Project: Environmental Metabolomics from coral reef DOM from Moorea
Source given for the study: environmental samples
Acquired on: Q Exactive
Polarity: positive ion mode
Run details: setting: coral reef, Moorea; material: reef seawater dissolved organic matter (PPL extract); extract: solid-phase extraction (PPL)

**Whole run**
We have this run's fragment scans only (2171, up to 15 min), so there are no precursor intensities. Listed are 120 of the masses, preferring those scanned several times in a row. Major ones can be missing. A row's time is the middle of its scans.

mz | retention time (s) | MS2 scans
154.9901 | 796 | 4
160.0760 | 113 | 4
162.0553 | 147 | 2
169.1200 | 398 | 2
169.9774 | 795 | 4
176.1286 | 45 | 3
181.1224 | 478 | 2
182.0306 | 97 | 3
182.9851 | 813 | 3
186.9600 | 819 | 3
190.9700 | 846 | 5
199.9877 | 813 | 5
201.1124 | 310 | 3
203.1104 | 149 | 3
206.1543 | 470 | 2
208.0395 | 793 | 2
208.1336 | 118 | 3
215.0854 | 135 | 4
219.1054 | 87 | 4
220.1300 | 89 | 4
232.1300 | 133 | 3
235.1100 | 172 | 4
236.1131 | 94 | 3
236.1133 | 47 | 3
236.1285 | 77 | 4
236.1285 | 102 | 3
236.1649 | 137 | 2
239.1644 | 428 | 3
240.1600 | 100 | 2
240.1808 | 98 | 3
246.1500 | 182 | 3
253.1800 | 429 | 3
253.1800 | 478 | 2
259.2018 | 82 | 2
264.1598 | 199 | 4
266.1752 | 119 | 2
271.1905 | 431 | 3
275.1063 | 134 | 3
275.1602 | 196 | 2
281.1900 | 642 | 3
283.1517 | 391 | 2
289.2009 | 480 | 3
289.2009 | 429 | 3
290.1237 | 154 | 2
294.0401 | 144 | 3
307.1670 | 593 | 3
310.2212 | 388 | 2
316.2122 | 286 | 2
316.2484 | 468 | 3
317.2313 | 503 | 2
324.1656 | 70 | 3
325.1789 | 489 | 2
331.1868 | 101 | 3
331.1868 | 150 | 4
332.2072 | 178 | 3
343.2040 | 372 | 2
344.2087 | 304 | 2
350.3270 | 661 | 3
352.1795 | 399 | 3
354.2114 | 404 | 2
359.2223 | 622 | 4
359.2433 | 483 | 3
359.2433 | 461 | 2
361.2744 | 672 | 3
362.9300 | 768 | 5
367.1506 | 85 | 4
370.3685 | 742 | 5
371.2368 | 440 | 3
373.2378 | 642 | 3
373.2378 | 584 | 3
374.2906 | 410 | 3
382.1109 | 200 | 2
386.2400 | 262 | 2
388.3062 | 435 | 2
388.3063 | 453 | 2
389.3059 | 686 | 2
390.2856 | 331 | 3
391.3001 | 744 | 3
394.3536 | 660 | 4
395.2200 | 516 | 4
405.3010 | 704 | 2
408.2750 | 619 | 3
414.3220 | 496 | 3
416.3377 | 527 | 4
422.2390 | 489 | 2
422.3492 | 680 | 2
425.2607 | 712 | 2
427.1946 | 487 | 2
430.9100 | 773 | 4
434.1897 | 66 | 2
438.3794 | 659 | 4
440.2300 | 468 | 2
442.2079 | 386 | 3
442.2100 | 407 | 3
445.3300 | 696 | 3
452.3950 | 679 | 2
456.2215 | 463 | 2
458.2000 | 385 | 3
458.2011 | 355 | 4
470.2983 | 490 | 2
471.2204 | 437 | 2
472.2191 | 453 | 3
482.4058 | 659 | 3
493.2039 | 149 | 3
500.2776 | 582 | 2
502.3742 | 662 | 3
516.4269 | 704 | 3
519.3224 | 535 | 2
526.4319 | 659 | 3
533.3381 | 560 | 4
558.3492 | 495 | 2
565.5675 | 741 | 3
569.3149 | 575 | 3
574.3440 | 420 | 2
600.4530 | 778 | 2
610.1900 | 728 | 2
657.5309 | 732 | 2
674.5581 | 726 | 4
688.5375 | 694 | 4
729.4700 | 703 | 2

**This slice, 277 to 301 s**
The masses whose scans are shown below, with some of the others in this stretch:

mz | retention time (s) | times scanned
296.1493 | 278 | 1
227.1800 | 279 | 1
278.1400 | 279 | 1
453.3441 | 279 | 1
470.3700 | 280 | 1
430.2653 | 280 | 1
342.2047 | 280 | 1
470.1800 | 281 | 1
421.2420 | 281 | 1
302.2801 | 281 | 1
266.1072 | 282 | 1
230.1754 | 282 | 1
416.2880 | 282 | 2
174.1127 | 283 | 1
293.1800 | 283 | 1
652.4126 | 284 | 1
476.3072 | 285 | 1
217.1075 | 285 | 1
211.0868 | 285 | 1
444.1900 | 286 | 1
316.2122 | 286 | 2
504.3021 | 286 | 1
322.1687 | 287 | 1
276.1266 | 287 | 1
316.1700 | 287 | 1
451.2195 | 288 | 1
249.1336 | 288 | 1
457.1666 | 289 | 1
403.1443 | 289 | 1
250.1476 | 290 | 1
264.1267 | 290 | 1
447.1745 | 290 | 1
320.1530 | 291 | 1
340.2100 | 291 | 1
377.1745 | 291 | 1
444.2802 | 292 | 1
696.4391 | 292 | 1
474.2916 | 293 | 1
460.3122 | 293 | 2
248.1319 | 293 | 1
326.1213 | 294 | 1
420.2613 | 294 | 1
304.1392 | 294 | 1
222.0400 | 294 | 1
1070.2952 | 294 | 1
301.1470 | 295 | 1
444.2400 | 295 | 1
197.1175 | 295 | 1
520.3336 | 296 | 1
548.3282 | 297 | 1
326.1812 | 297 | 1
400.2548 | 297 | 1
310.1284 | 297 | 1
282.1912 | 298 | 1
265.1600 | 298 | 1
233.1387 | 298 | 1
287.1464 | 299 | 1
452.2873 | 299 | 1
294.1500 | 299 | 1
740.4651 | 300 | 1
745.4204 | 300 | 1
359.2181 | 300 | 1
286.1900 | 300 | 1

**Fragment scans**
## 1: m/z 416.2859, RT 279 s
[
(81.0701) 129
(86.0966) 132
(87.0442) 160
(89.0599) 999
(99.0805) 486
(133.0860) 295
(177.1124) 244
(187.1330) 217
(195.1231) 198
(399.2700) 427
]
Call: Tentative composition C18H42NO9+.
Peak formulas, by exact mass: 81.0701 = C6H9+ | 87.0442 = C4H7O2+ | 89.0599 = C4H9O2+ | 99.0805 = C6H11O+ | 133.0860 = C6H13O3+ | 177.1124 = C8H17O4+ | 187.1330 = C10H19O3+ | 195.1231 = C8H19O5+
Structure candidates for C18H38O9 [M+NH4]+, most likely first: OCCOCCOCCOCCCCOCCOCCOCCOCCO (0.13) | OCCOCCOCCOCCCOCCCOCCOCCOCCO (0.05) | not listed (0.82)

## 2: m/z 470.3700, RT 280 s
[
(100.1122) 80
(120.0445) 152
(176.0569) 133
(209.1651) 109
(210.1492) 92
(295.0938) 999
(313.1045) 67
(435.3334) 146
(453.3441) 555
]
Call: Composition C24H48N5O4+; not identified further. Likely class: Lactams.
Peak formulas, by exact mass: 100.1122 = C6H14N+ | 120.0445 = C7H6NO+ | 176.0569 = C7H6N5O+ | 209.1651 = C12H21N2O+ | 210.1492 = C12H20NO2+ | 435.3334 = C24H43N4O3+ loss of H2O + NH3 | 453.3441 = C24H45N4O4+ loss of NH3

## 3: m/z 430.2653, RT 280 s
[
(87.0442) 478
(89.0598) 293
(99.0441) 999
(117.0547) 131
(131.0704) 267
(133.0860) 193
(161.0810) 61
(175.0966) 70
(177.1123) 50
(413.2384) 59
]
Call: Tentatively COC(=O)CCOCCOCCOCCOCCOCCOCCOCCO or a related isomer (C18H36O10, [M+NH4]+).
Peak formulas, by exact mass: 87.0442 = C4H7O2+ | 89.0598 = C4H9O2+ | 99.0441 = C5H7O2+ | 117.0547 = C5H9O3+ | 131.0704 = C6H11O3+ | 133.0860 = C6H13O3+ | 161.0810 = C7H13O4+ | 175.0966 = C8H15O4+ | 177.1123 = C8H17O4+ | 413.2384 = C18H37O10+ loss of NH3
Structure candidates for C18H36O10 [M+NH4]+, most likely first: COC(=O)CCOCCOCCOCCOCCOCCOCCOCCO (0.27) | not listed (0.73)

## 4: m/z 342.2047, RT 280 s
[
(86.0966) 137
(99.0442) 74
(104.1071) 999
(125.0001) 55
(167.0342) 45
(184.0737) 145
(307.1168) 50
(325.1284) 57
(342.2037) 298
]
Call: C14H33NO6P+; most likely C14H32NO6P as [M+H]+. No structure assigned. Likely class: Glycerophospholipids.
Peak formulas, by exact mass: 86.0966 = C5H12N+ | 99.0442 = C5H7O2+ | 104.1071 = C5H14NO+ | 125.0001 = C2H6O4P+ | 184.0737 = C5H15NO4P+ loss of C9H18O2 | 342.2037 = C14H33NO6P+ precursor
Structure candidates, most likely first: CCCCCCOCC(O)COP(=O)([O-])OCC[N+](C)(C)C as [M+H]+ (in silico) (0.14) | CCCOCC(COP(=O)(O)OCC[N+](C)(C)C)OCCC as [M+H]+ (0.05) | CCCCCCOC(CO)COP(=O)([O-])OCC[N+](C)(C)C as [M+H]+ (in silico) (0.03) | not listed (0.78)

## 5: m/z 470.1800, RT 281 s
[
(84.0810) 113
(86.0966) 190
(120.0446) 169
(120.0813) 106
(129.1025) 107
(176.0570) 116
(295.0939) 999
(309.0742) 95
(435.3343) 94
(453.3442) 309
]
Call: Tentative composition C21H24N7O6+.
Peak formulas, by exact mass: 84.0810 = C5H10N+ | 86.0966 = C5H12N+ | 120.0446 = C7H6NO+ | 120.0813 = C8H10N+ | 129.1025 = C6H13N2O+ | 176.0570 = C7H6N5O+ | 309.0742 = C14H9N6O3+ loss of C7H15NO3
Structure candidates for C21H23N7O6 [M+H]+, most likely first: COC(=O)CCC(NC(=O)c1ccc(NCc2cnc3nc(N)[nH]c(=O)c3n2)cc1)C(=O)OC (0.29) | CCOC(=O)C(CCC(=O)O)NC(=O)c1ccc(NCc2cnc3nc(N)[nH]c(=O)c3n2)cc1 (0.03) | not listed (0.68)

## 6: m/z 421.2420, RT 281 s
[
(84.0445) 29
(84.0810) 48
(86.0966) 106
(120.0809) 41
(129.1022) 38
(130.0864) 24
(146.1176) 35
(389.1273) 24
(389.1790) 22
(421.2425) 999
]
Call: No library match. No confident formula. By mass alone: 146.1176 C7H16NO2+, 130.0864 C6H12NO2+, 129.1022 C6H13N2O+, 120.0809 C8H10N+, 86.0966 C5H12N+, 84.0810 C5H10N+, 84.0445 C4H6NO+. Possible markers: 120.0809 (phenylalanine immonium), 86.0966 (leucine or isoleucine immonium), 84.0810 (lysine or pipecolate immonium).

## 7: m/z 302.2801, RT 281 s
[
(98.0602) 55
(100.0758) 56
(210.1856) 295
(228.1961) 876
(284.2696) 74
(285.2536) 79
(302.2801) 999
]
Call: Formula C16H35N3O2 ([M+H]+), rings plus double bonds: 1. No structure assigned.
Peak formulas, by exact mass: 98.0602 = C5H8NO+ | 100.0758 = C5H10NO+ | 210.1856 = C13H24NO+ | 228.1961 = C13H26NO2+ loss of C3H10N2 | 284.2696 = C16H34N3O+ loss of H2O | 285.2536 = C16H33N2O2+ loss of NH3 | 302.2801 = C16H36N3O2+ precursor

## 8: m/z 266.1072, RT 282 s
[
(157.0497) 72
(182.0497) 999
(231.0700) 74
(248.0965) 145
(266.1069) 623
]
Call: Likely CSc1nc(NCC=C(C)CO)c2[nH]cnc2n1 (C11H15N5OS, [M+H]+). Likely class: Imidazopyrimidines.
Peak formulas, by exact mass: 182.0497 = C6H8N5S+ from *Nc1nc(SC)nc2nc[nH]c12 | 231.0700 = C11H11N4S+ loss of H2O + NH3 | 248.0965 = C11H14N5S+ loss of H2O | 266.1069 = C11H16N5OS+ precursor
Structure candidates for C11H15N5OS [M+H]+, most likely first: CSc1nc(NCC=C(C)CO)c2[nH]cnc2n1 (0.80) | not listed (0.20)

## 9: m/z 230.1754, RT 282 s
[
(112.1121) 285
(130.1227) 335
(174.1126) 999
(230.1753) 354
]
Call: Likely Icaridin, CCC(C)OC(=O)N1CCCCC1CCO (C12H23NO3, [M+H]+). Likely class: Piperidines.
Peak formulas, by exact mass: 112.1121 = C7H14N+ loss of C5H10O3 | 130.1227 = C7H16NO+ from *N1CCCCC1CCO | 174.1126 = C8H16NO3+ from *OC(=O)N1CCCCC1CCO | 230.1753 = C12H24NO3+ precursor
Structure candidates for C12H23NO3 [M+H]+, most likely first: Icaridin, CCC(C)OC(=O)N1CCCCC1CCO (0.81) | not listed (0.19)

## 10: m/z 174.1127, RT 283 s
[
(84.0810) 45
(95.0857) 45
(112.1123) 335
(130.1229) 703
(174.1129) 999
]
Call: Composition C8H16NO3+; not identified further. May be an in-source fragment.
Peak formulas, by exact mass: 84.0810 = C5H10N+ loss of C3H6O3 | 95.0857 = C7H11+ loss of CH5NO3 | 112.1123 = C7H14N+ loss of CH2O3 | 130.1229 = C7H16NO+ loss of CO2 | 174.1129 = C8H16NO3+ precursor

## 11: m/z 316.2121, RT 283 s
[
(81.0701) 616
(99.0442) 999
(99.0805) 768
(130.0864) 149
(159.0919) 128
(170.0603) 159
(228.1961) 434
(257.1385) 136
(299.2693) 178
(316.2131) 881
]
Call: Composition C16H30NO5+; not identified further.
Peak formulas, by exact mass: 81.0701 = C6H9+ | 99.0442 = C5H7O2+ | 99.0805 = C6H11O+ | 130.0864 = C6H12NO2+ loss of C10H18O3 | 228.1961 = C13H26NO2+ loss of C3H4O3 | 257.1385 = C13H21O5+ loss of C3H9N | 316.2131 = C16H30NO5+ precursor

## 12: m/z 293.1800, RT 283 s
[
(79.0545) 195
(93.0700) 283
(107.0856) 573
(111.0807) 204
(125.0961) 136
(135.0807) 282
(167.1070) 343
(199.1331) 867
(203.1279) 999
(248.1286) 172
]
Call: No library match. No confident formula. By mass alone: 107.0856 C8H11+, 93.0700 C7H9+, 79.0545 C6H7+.

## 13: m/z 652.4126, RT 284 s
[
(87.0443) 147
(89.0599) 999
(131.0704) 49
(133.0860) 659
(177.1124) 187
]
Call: C28H58O15, [M+NH4]+: HO-PEG14-OH or an isomer (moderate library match). OCCOCCOCCOCCOCCOCCOCCOCCOCCOCCOCCOCCOCCOCCO.
Peak formulas, by exact mass: 87.0443 = C4H7O2+ | 89.0599 = C4H9O2+ | 131.0704 = C6H11O3+ | 133.0860 = C6H13O3+ | 177.1124 = C8H17O4+

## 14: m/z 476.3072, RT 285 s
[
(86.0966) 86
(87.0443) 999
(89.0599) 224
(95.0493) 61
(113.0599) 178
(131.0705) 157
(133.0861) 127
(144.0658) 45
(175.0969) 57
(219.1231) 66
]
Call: Likely decaethylene glycol, OCCOCCOCCOCCOCCOCCOCCOCCOCCOCCO (C20H42O11, [M+NH4]+). Likely class: Organooxygen compounds.
Peak formulas, by exact mass: 87.0443 = C4H7O2+ | 89.0599 = C4H9O2+ from *CCOCCO | 95.0493 = C6H7O+ | 113.0599 = C6H9O2+ | 131.0705 = C6H11O3+ | 133.0861 = C6H13O3+ from *CCOCCOCCO | 175.0969 = C8H15O4+ | 219.1231 = C10H19O5+
Structure candidates for C20H42O11 [M+NH4]+, most likely first: decaethylene glycol, OCCOCCOCCOCCOCCOCCOCCOCCOCCOCCO (0.71) | COC(COCCOCCOCCOCCOCCOCCOCCOCCO)OC (0.03) | not listed (0.26)

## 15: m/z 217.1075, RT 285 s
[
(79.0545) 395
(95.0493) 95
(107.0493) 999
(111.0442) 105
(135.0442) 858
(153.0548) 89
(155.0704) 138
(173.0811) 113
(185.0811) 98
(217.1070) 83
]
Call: Tentative composition C10H17O5+. May be an in-source fragment.
Peak formulas, by exact mass: 79.0545 = C6H7+ loss of C4H10O5 | 95.0493 = C6H7O+ loss of C4H10O4 | 107.0493 = C7H7O+ | 111.0442 = C6H7O2+ loss of C4H10O3 | 135.0442 = C8H7O2+ | 153.0548 = C8H9O3+ | 155.0704 = C8H11O3+ loss of C2H6O2 | 173.0811 = C8H13O4+ loss of C2H4O | 185.0811 = C9H13O4+ loss of CH4O | 217.1070 = C10H17O5+ precursor

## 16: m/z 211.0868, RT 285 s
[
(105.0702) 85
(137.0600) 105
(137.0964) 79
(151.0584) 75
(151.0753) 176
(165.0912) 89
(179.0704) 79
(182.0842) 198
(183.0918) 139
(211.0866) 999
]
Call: C13H11N2O+; most likely C13H10N2O as [M+H]+. No structure assigned.

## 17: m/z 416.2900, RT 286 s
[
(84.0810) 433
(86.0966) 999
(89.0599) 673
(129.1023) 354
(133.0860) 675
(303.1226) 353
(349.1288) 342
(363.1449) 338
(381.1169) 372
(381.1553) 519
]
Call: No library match. No confident formula. By mass alone: 133.0860 C6H13O3+, 129.1023 C6H13N2O+, 89.0599 C4H9O2+, 86.0966 C5H12N+, 84.0810 C5H10N+. Possible markers: 133.0860 (polyethylene glycol unit), 89.0599 (polyethylene glycol unit), 86.0966 (leucine or isoleucine immonium).

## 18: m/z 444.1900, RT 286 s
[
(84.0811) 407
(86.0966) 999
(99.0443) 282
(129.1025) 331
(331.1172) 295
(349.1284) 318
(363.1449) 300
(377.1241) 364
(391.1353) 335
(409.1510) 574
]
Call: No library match. Candidate ion formulas, none certain: C21H26N5O6+, score 0.09. By mass alone: 129.1025 C6H13N2O+, 99.0443 C5H7O2+, 86.0966 C5H12N+, 84.0811 C5H10N+. Possible markers: 86.0966 (leucine or isoleucine immonium), 84.0811 (lysine or pipecolate immonium).

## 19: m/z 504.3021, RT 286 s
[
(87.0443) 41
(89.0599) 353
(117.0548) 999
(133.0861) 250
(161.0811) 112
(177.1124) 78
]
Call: Likely COC(=O)COCCOCCOCCOCCOCCOCCOCCOCCOCCO (C21H42O12, [M+NH4]+). Likely class: Carboxylic acids and derivatives.
Peak formulas, by exact mass: 87.0443 = C4H7O2+ | 89.0599 = C4H9O2+ from *CCOCCO | 117.0548 = C5H9O3+ | 133.0861 = C6H13O3+ from *CCOCCOCCO | 161.0811 = C7H13O4+ | 177.1124 = C8H17O4+ from *CCOCCOCCOCCO
Structure candidates for C21H42O12 [M+NH4]+, most likely first: COC(=O)COCCOCCOCCOCCOCCOCCOCCOCCOCCO (0.78) | not listed (0.22)

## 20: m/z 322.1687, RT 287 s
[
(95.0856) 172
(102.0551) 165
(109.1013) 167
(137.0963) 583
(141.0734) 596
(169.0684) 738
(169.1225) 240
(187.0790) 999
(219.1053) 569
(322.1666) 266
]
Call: Tentative composition C14H28NO5S+.
Peak formulas, by exact mass: 95.0856 = C7H11+ | 102.0551 = C4H8NO2+ | 109.1013 = C8H13+ | 137.0963 = C9H13O+ | 141.0734 = C8H13S+ loss of C6H15NO5 | 169.0684 = C9H13OS+ | 169.1225 = C10H17O2+ loss of C4H11NO3S | 187.0790 = C9H15O2S+ loss of C5H13NO3 | 219.1053 = C10H19O3S+ loss of C4H9NO2 | 322.1666 = C14H28NO5S+ precursor

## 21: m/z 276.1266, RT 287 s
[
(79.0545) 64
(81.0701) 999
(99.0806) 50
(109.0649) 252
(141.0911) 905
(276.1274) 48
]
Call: Tentative composition C12H22NO4S+.
Peak formulas, by exact mass: 79.0545 = C6H7+ loss of C6H15NO4S | 81.0701 = C6H9+ loss of C6H13NO4S | 99.0806 = C6H11O+ loss of C6H11NO3S | 109.0649 = C7H9O+ loss of C5H13NO3S | 141.0911 = C8H13O2+ loss of C4H9NO2S | 276.1274 = C12H22NO4S+ precursor

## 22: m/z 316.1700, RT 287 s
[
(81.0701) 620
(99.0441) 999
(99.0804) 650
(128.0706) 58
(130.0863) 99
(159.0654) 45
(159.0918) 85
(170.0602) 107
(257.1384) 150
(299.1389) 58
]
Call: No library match. No confident formula. By mass alone: 130.0863 C6H12NO2+, 128.0706 C6H10NO2+, 99.0804 C6H11O+, 99.0441 C5H7O2+, 81.0701 C6H9+.

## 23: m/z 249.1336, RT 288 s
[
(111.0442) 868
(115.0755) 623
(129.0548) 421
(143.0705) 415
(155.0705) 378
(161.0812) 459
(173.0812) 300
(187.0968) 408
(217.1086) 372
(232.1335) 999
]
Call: C11H21O6+; most likely C11H20O6 as [M+H]+. No structure assigned.
Peak formulas, by exact mass: 111.0442 = C6H7O2+ | 115.0755 = C6H11O2+ loss of C5H10O4 | 129.0548 = C6H9O3+ loss of C5H12O3 | 143.0705 = C7H11O3+ loss of C4H10O3 | 155.0705 = C8H11O3+ | 161.0812 = C7H13O4+ loss of C4H8O2 | 173.0812 = C8H13O4+ loss of C3H8O2 | 187.0968 = C9H15O4+ loss of C2H6O2
Structure candidates for C11H20O6 [M+H]+, most likely first: 6-O-[2-(2-hydroxyethoxy)ethyl] 1-O-methyl hexanedioate, COC(=O)CCCCC(=O)OCCOCCO (in silico) (0.13) | O=C(O)CCCCCC(=O)OCCOCCO (in silico) (0.04) | not listed (0.83)

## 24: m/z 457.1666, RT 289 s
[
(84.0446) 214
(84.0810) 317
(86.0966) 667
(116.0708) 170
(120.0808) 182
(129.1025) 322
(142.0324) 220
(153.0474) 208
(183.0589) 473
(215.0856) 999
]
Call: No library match. No confident formula. By mass alone: 129.1025 C6H13N2O+, 120.0808 C8H10N+, 116.0708 C5H10NO2+, 86.0966 C5H12N+, 84.0810 C5H10N+, 84.0446 C4H6NO+. Possible markers: 120.0808 (phenylalanine immonium), 86.0966 (leucine or isoleucine immonium), 84.0810 (lysine or pipecolate immonium).

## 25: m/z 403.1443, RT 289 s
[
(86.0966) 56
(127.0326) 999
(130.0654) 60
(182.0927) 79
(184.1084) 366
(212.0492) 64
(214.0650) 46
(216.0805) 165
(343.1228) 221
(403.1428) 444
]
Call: C19H23N4O4S+; most likely C19H22N4O4S as [M+H]+. No structure assigned.
Peak formulas, by exact mass: 86.0966 = C5H12N+ | 127.0326 = C5H7N2S+ | 130.0654 = C9H8N+ | 182.0927 = C8H12N3O2+ | 184.1084 = C8H14N3O2+ | 343.1228 = C17H19N4O2S+ loss of C2H4O2 | 403.1428 = C19H23N4O4S+ precursor

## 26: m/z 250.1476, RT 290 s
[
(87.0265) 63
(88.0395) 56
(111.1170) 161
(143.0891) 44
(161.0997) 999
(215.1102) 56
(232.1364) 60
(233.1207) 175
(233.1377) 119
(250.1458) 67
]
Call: Composition C11H24NO3S+; not identified further. Likely class: Carboxylic acids and derivatives.
Peak formulas, by exact mass: 87.0265 = C4H7S+ loss of C7H17NO3 | 88.0395 = C3H6NO2+ loss of C8H18OS | 111.1170 = C8H15+ loss of C3H9NO3S | 143.0891 = C8H15S+ loss of C3H9NO3 | 161.0997 = C8H17OS+ loss of C3H7NO2 | 215.1102 = C11H19O2S+ loss of H2O + NH3 | 232.1364 = C11H22NO2S+ loss of H2O | 233.1207 = C11H21O3S+ loss of NH3 | 250.1458 = C11H24NO3S+ precursor

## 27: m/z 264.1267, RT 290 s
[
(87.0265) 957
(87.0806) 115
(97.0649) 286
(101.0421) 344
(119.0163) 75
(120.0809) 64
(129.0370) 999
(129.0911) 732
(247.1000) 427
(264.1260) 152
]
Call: Tentative composition C11H22NO4S+.
Peak formulas, by exact mass: 87.0265 = C4H7S+ loss of C7H15NO4 | 87.0806 = C5H11O+ loss of C6H11NO3S | 97.0649 = C6H9O+ loss of C5H13NO3S | 101.0421 = C5H9S+ loss of C6H13NO4 | 119.0163 = C4H7O2S+ loss of C7H15NO2 | 120.0809 = C8H10N+ | 129.0370 = C6H9OS+ loss of C5H13NO3 | 129.0911 = C7H13O2+ loss of C4H9NO2S | 247.1000 = C11H19O4S+ loss of NH3 | 264.1260 = C11H22NO4S+ precursor

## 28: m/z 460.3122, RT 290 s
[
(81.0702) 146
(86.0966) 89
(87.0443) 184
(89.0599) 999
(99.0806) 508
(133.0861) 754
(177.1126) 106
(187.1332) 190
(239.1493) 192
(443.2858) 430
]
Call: C20H46NO10+; most likely C20H42O10 as [M+NH4]+. No structure assigned. Likely class: Organooxygen compounds.
Peak formulas, by exact mass: 81.0702 = C6H9+ | 87.0443 = C4H7O2+ | 89.0599 = C4H9O2+ | 99.0806 = C6H11O+ | 133.0861 = C6H13O3+ | 177.1126 = C8H17O4+ | 187.1332 = C10H19O3+ | 239.1493 = C10H23O6+ | 443.2858 = C20H43O10+ loss of NH3

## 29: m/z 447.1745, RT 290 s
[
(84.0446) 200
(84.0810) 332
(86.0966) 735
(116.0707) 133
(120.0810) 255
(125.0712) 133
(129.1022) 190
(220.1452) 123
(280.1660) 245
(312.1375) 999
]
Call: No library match. No confident formula. By mass alone: 129.1022 C6H13N2O+, 125.0712 C6H9N2O+, 120.0810 C8H10N+, 116.0707 C5H10NO2+, 86.0966 C5H12N+, 84.0810 C5H10N+, 84.0446 C4H6NO+. Possible markers: 120.0810 (phenylalanine immonium), 86.0966 (leucine or isoleucine immonium), 84.0810 (lysine or pipecolate immonium).

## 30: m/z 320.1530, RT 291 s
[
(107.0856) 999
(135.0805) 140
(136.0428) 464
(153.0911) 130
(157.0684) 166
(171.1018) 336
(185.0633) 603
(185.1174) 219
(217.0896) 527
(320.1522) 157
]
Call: C14H26NO5S+; most likely C14H25NO5S as [M+H]+. No structure assigned. Likely class: Carboxylic acids and derivatives.
Peak formulas, by exact mass: 107.0856 = C8H11+ | 135.0805 = C9H11O+ | 136.0428 = C4H10NO2S+ loss of C10H16O3 | 153.0911 = C9H13O2+ loss of C5H13NO3S | 157.0684 = C8H13OS+ loss of C6H13NO4 | 171.1018 = C9H15O3+ loss of C5H11NO2S | 185.0633 = C9H13O2S+ loss of C5H13NO3 | 185.1174 = C10H17O3+ loss of C4H9NO2S | 217.0896 = C10H17O3S+ loss of C4H9NO2 | 320.1522 = C14H26NO5S+ precursor

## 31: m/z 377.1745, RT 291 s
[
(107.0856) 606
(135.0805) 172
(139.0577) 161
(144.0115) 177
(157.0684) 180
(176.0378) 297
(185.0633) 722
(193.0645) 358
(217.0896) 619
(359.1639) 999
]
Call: Tentative composition C16H29N2O6S+.
Peak formulas, by exact mass: 107.0856 = C8H11+ | 135.0805 = C9H11O+ | 139.0577 = C8H11S+ | 144.0115 = C5H6NO2S+ | 157.0684 = C8H13OS+ | 176.0378 = C6H10NO3S+ | 185.0633 = C9H13O2S+ loss of C7H16N2O4 | 217.0896 = C10H17O3S+ loss of C6H12N2O3 | 359.1639 = C16H27N2O5S+ loss of H2O

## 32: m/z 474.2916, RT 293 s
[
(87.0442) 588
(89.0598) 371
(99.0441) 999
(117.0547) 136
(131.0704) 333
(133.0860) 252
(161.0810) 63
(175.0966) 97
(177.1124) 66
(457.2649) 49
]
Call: C20H44NO11+; most likely C20H40O11 as [M+NH4]+. No structure assigned.
Peak formulas, by exact mass: 87.0442 = C4H7O2+ | 89.0598 = C4H9O2+ | 99.0441 = C5H7O2+ | 117.0547 = C5H9O3+ | 131.0704 = C6H11O3+ | 133.0860 = C6H13O3+ | 161.0810 = C7H13O4+ | 175.0966 = C8H15O4+ | 177.1124 = C8H17O4+ | 457.2649 = C20H41O11+ loss of NH3
Structure candidates for C20H40O11 [M+NH4]+, most likely first: COC(=O)CCOCCOCCOCCOCCOCCOCCOCCOCCO (0.45) | not listed (0.55)

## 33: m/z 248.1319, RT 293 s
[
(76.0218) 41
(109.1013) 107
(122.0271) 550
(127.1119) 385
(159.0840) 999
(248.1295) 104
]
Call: C11H22NO3S+; most likely C11H21NO3S as [M+H]+. No structure assigned. Likely class: Carboxylic acids and derivatives.
Peak formulas, by exact mass: 76.0218 = C2H6NS+ loss of C9H16O3 | 109.1013 = C8H13+ loss of C3H9NO3S | 122.0271 = C3H8NO2S+ loss of C8H14O | 127.1119 = C8H15O+ loss of C3H7NO2S | 159.0840 = C8H15OS+ loss of C3H7NO2 | 248.1295 = C11H22NO3S+ precursor
Structure candidates for C11H21NO3S [M+H]+, most likely first: CCCCCC(=O)CCSCC(N)C(=O)O (in silico) (0.10) | not listed (0.90)

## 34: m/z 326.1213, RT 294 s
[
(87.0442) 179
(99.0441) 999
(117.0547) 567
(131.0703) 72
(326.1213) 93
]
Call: C13H21NNaO7+; most likely C13H21NO7 as [M+Na]+. No structure assigned. Likely class: Carboxylic acids and derivatives. This ion alone may not settle the call.
Peak formulas, by exact mass: 87.0442 = C4H7O2+ | 99.0441 = C5H7O2+ | 117.0547 = C5H9O3+ | 131.0703 = C6H11O3+ loss of C7H10NNaO4 | 326.1213 = C13H21NNaO7+ precursor

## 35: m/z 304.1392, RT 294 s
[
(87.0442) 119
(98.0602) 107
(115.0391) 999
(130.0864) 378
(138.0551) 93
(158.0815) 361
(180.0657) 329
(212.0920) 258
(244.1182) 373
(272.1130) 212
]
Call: Elutes with scan 34, and the two masses fit one molecule, C13H21NO7, as [M+Na]+ there and [M+H]+ here. So this ion is probably C13H22NO7+.
Peak formulas, by exact mass: 87.0442 = C4H7O2+ | 98.0602 = C5H8NO+ | 115.0391 = C5H7O3+ loss of C8H15NO4 | 130.0864 = C6H12NO2+ loss of C7H10O5 | 138.0551 = C7H8NO2+ loss of C6H14O5 | 158.0815 = C7H12NO3+ loss of C6H10O4 | 212.0920 = C10H14NO4+ loss of C3H8O3 | 244.1182 = C11H18NO5+ loss of C2H4O2 | 272.1130 = C12H18NO6+ loss of CH4O

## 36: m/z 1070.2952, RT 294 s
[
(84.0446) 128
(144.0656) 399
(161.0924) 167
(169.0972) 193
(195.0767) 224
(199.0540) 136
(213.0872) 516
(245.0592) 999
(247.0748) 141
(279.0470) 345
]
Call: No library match. No confident formula. By mass alone: 169.0972 C8H13N2O2+, 161.0924 C6H13N2O3+, 144.0656 C6H10NO3+, 84.0446 C4H6NO+.

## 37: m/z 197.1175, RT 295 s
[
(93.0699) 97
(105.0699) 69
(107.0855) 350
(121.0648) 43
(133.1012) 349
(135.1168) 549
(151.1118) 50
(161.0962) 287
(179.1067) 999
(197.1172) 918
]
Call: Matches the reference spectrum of Loliolide. Formula C11H16O3, ion [M+H]+, structure CC1(C)CC(O)CC2(C)OC(=O)C=C12. (Organoheterocyclic compounds > Benzofurans).
Peak formulas, by exact mass: 93.0699 = C7H9+ loss of C4H8O3 | 105.0699 = C8H9+ loss of C3H8O3 | 107.0855 = C8H11+ loss of C3H6O3 | 121.0648 = C8H9O+ loss of C3H8O2 | 133.1012 = C10H13+ loss of CH2O2 + H2O | 135.1168 = C10H15+ loss of CH2O3 | 151.1118 = C10H15O+ loss of CH2O2 | 161.0962 = C11H13O+ loss of 2 H2O | 179.1067 = C11H15O2+ loss of H2O | 197.1172 = C11H17O3+ precursor

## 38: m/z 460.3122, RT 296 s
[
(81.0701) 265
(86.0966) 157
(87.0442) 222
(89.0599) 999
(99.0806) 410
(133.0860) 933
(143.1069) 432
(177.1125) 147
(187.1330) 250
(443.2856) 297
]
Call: C20H46NO10+; most likely C20H42O10 as [M+NH4]+. No structure assigned. Likely class: Organooxygen compounds.
Peak formulas, by exact mass: 81.0701 = C6H9+ | 87.0442 = C4H7O2+ | 89.0599 = C4H9O2+ | 99.0806 = C6H11O+ | 133.0860 = C6H13O3+ | 143.1069 = C8H15O2+ | 177.1125 = C8H17O4+ | 187.1330 = C10H19O3+ | 443.2856 = C20H43O10+ loss of NH3

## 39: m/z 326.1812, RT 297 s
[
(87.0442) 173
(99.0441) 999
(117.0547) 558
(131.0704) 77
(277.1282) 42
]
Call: C13H28NO8+; most likely C13H24O8 as [M+NH4]+. No structure assigned. Likely class: Carboxylic acids and derivatives.
Peak formulas, by exact mass: 87.0442 = C4H7O2+ | 99.0441 = C5H7O2+ | 117.0547 = C5H9O3+ | 131.0704 = C6H11O3+ loss of C7H17NO5 | 277.1282 = C12H21O7+
Structure candidates for C13H24O8 [M+NH4]+, most likely first: COC(=O)CCOCCOCCOCCOCCC(=O)O (0.26) | COC(=O)CCOCCOCCOCCOCC(=O)OC (0.16) | not listed (0.58)

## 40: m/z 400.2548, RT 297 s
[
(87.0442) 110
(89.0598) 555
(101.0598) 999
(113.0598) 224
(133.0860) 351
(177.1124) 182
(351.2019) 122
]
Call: C17H38NO9+; most likely C17H34O9 as [M+NH4]+. No structure assigned.
Peak formulas, by exact mass: 87.0442 = C4H7O2+ | 89.0598 = C4H9O2+ | 101.0598 = C5H9O2+ | 113.0598 = C6H9O2+ | 133.0860 = C6H13O3+ | 177.1124 = C8H17O4+ | 351.2019 = C16H31O8+

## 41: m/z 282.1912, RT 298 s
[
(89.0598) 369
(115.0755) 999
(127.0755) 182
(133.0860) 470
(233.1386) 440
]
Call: Composition C12H28NO6+; not identified further.
Peak formulas, by exact mass: 89.0598 = C4H9O2+ loss of C8H19NO4 | 115.0755 = C6H11O2+ | 127.0755 = C7H11O2+ | 133.0860 = C6H13O3+ loss of C6H15NO3 | 233.1386 = C11H21O5+

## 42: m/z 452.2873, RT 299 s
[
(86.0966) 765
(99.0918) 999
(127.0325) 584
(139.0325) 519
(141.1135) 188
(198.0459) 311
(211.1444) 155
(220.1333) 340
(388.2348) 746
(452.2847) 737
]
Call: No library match. Candidate ion formulas, none certain: C22H38N5O5+, score 0.10. By mass alone: 141.1135 C6H13N4+, 99.0918 C5H11N2+, 86.0966 C5H12N+. Possible markers: 86.0966 (leucine or isoleucine immonium).

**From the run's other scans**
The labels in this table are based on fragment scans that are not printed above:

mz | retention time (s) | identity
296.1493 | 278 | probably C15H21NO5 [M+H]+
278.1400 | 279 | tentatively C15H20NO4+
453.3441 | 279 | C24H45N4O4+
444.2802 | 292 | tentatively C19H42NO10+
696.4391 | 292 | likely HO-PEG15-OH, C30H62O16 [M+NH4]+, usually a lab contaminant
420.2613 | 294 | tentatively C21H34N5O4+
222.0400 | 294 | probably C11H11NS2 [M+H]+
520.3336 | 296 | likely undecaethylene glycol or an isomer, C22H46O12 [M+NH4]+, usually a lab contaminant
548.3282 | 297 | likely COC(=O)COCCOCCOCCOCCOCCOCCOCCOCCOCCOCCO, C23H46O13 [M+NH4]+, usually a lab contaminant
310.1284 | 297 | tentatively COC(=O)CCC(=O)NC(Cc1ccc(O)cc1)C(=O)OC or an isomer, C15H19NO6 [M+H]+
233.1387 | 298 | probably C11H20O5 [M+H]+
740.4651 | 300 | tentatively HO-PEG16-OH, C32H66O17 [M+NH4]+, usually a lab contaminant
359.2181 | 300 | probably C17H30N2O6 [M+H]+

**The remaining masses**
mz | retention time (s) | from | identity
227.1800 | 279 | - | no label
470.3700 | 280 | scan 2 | C24H48N5O4+
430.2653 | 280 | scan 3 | tentatively COC(=O)CCOCCOCCOCCOCCOCCOCCOCCO or an isomer, C18H36O10 [M+NH4]+, usually a lab contaminant
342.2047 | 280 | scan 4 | probably C14H32NO6P [M+H]+
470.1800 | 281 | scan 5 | tentatively C21H24N7O6+
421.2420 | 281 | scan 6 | no label
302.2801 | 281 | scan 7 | probably C16H35N3O2 [M+H]+
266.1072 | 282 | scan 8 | likely CSc1nc(NCC=C(C)CO)c2[nH]cnc2n1, C11H15N5OS [M+H]+
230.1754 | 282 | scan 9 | likely Icaridin, C12H23NO3 [M+H]+
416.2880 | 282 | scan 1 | tentatively C18H42NO9+
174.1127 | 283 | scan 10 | C8H16NO3+
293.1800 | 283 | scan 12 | no label
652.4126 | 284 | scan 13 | tentatively HO-PEG14-OH or an isomer, C28H58O15 [M+NH4]+, usually a lab contaminant
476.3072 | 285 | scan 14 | likely decaethylene glycol, C20H42O11 [M+NH4]+, usually a lab contaminant
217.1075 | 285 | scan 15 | tentatively C10H17O5+
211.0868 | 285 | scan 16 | probably C13H10N2O [M+H]+
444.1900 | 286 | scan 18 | no label
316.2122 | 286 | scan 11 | C16H30NO5+
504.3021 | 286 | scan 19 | likely COC(=O)COCCOCCOCCOCCOCCOCCOCCOCCOCCO, C21H42O12 [M+NH4]+, usually a lab contaminant
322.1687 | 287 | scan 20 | tentatively C14H28NO5S+
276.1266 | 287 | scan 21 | tentatively C12H22NO4S+
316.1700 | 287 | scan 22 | no label
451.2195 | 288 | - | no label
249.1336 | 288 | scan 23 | probably C11H20O6 [M+H]+
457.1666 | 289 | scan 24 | no label
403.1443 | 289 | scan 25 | probably C19H22N4O4S [M+H]+
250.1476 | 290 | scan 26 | C11H24NO3S+
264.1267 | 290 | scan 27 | tentatively C11H22NO4S+
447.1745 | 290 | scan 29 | no label
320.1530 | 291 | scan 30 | probably C14H25NO5S [M+H]+
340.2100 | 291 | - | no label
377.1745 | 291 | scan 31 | tentatively C16H29N2O6S+
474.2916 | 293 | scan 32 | probably C20H40O11 [M+NH4]+, in a PEG-type series, so probably a contaminant
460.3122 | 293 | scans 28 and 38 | probably C20H42O10 [M+NH4]+, in a PEG-type series, so probably a contaminant
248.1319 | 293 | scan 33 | probably C11H21NO3S [M+H]+
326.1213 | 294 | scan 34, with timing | probably [M+Na]+ of the molecule that gives 304.1392 (C13H21NO7)
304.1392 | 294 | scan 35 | probably C13H21NO7 [M+H]+
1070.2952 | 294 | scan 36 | no label
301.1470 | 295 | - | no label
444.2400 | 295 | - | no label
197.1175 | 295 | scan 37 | putatively Loliolide, C11H16O3 [M+H]+
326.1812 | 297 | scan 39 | probably C13H24O8 [M+NH4]+
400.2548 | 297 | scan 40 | probably C17H34O9 [M+NH4]+
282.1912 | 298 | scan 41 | C12H28NO6+, in a PEG-type series, so probably a contaminant
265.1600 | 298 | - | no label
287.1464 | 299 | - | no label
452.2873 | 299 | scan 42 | no label
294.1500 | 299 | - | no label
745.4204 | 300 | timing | probably [M+Na]+ of the molecule that gives 740.4651 (tentatively HO-PEG16-OH), usually a lab contaminant
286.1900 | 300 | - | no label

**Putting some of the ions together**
- At 294 s, 2 masses probably come from one molecule, C13H21NO7: 304.1392 [M+H]+ and 326.1213 [M+Na]+.
- At 300 s, 2 masses probably come from one molecule, tentatively HO-PEG16-OH (C32H66O17), usually a lab contaminant: 740.4651 [M+NH4]+ and 745.4204 [M+Na]+.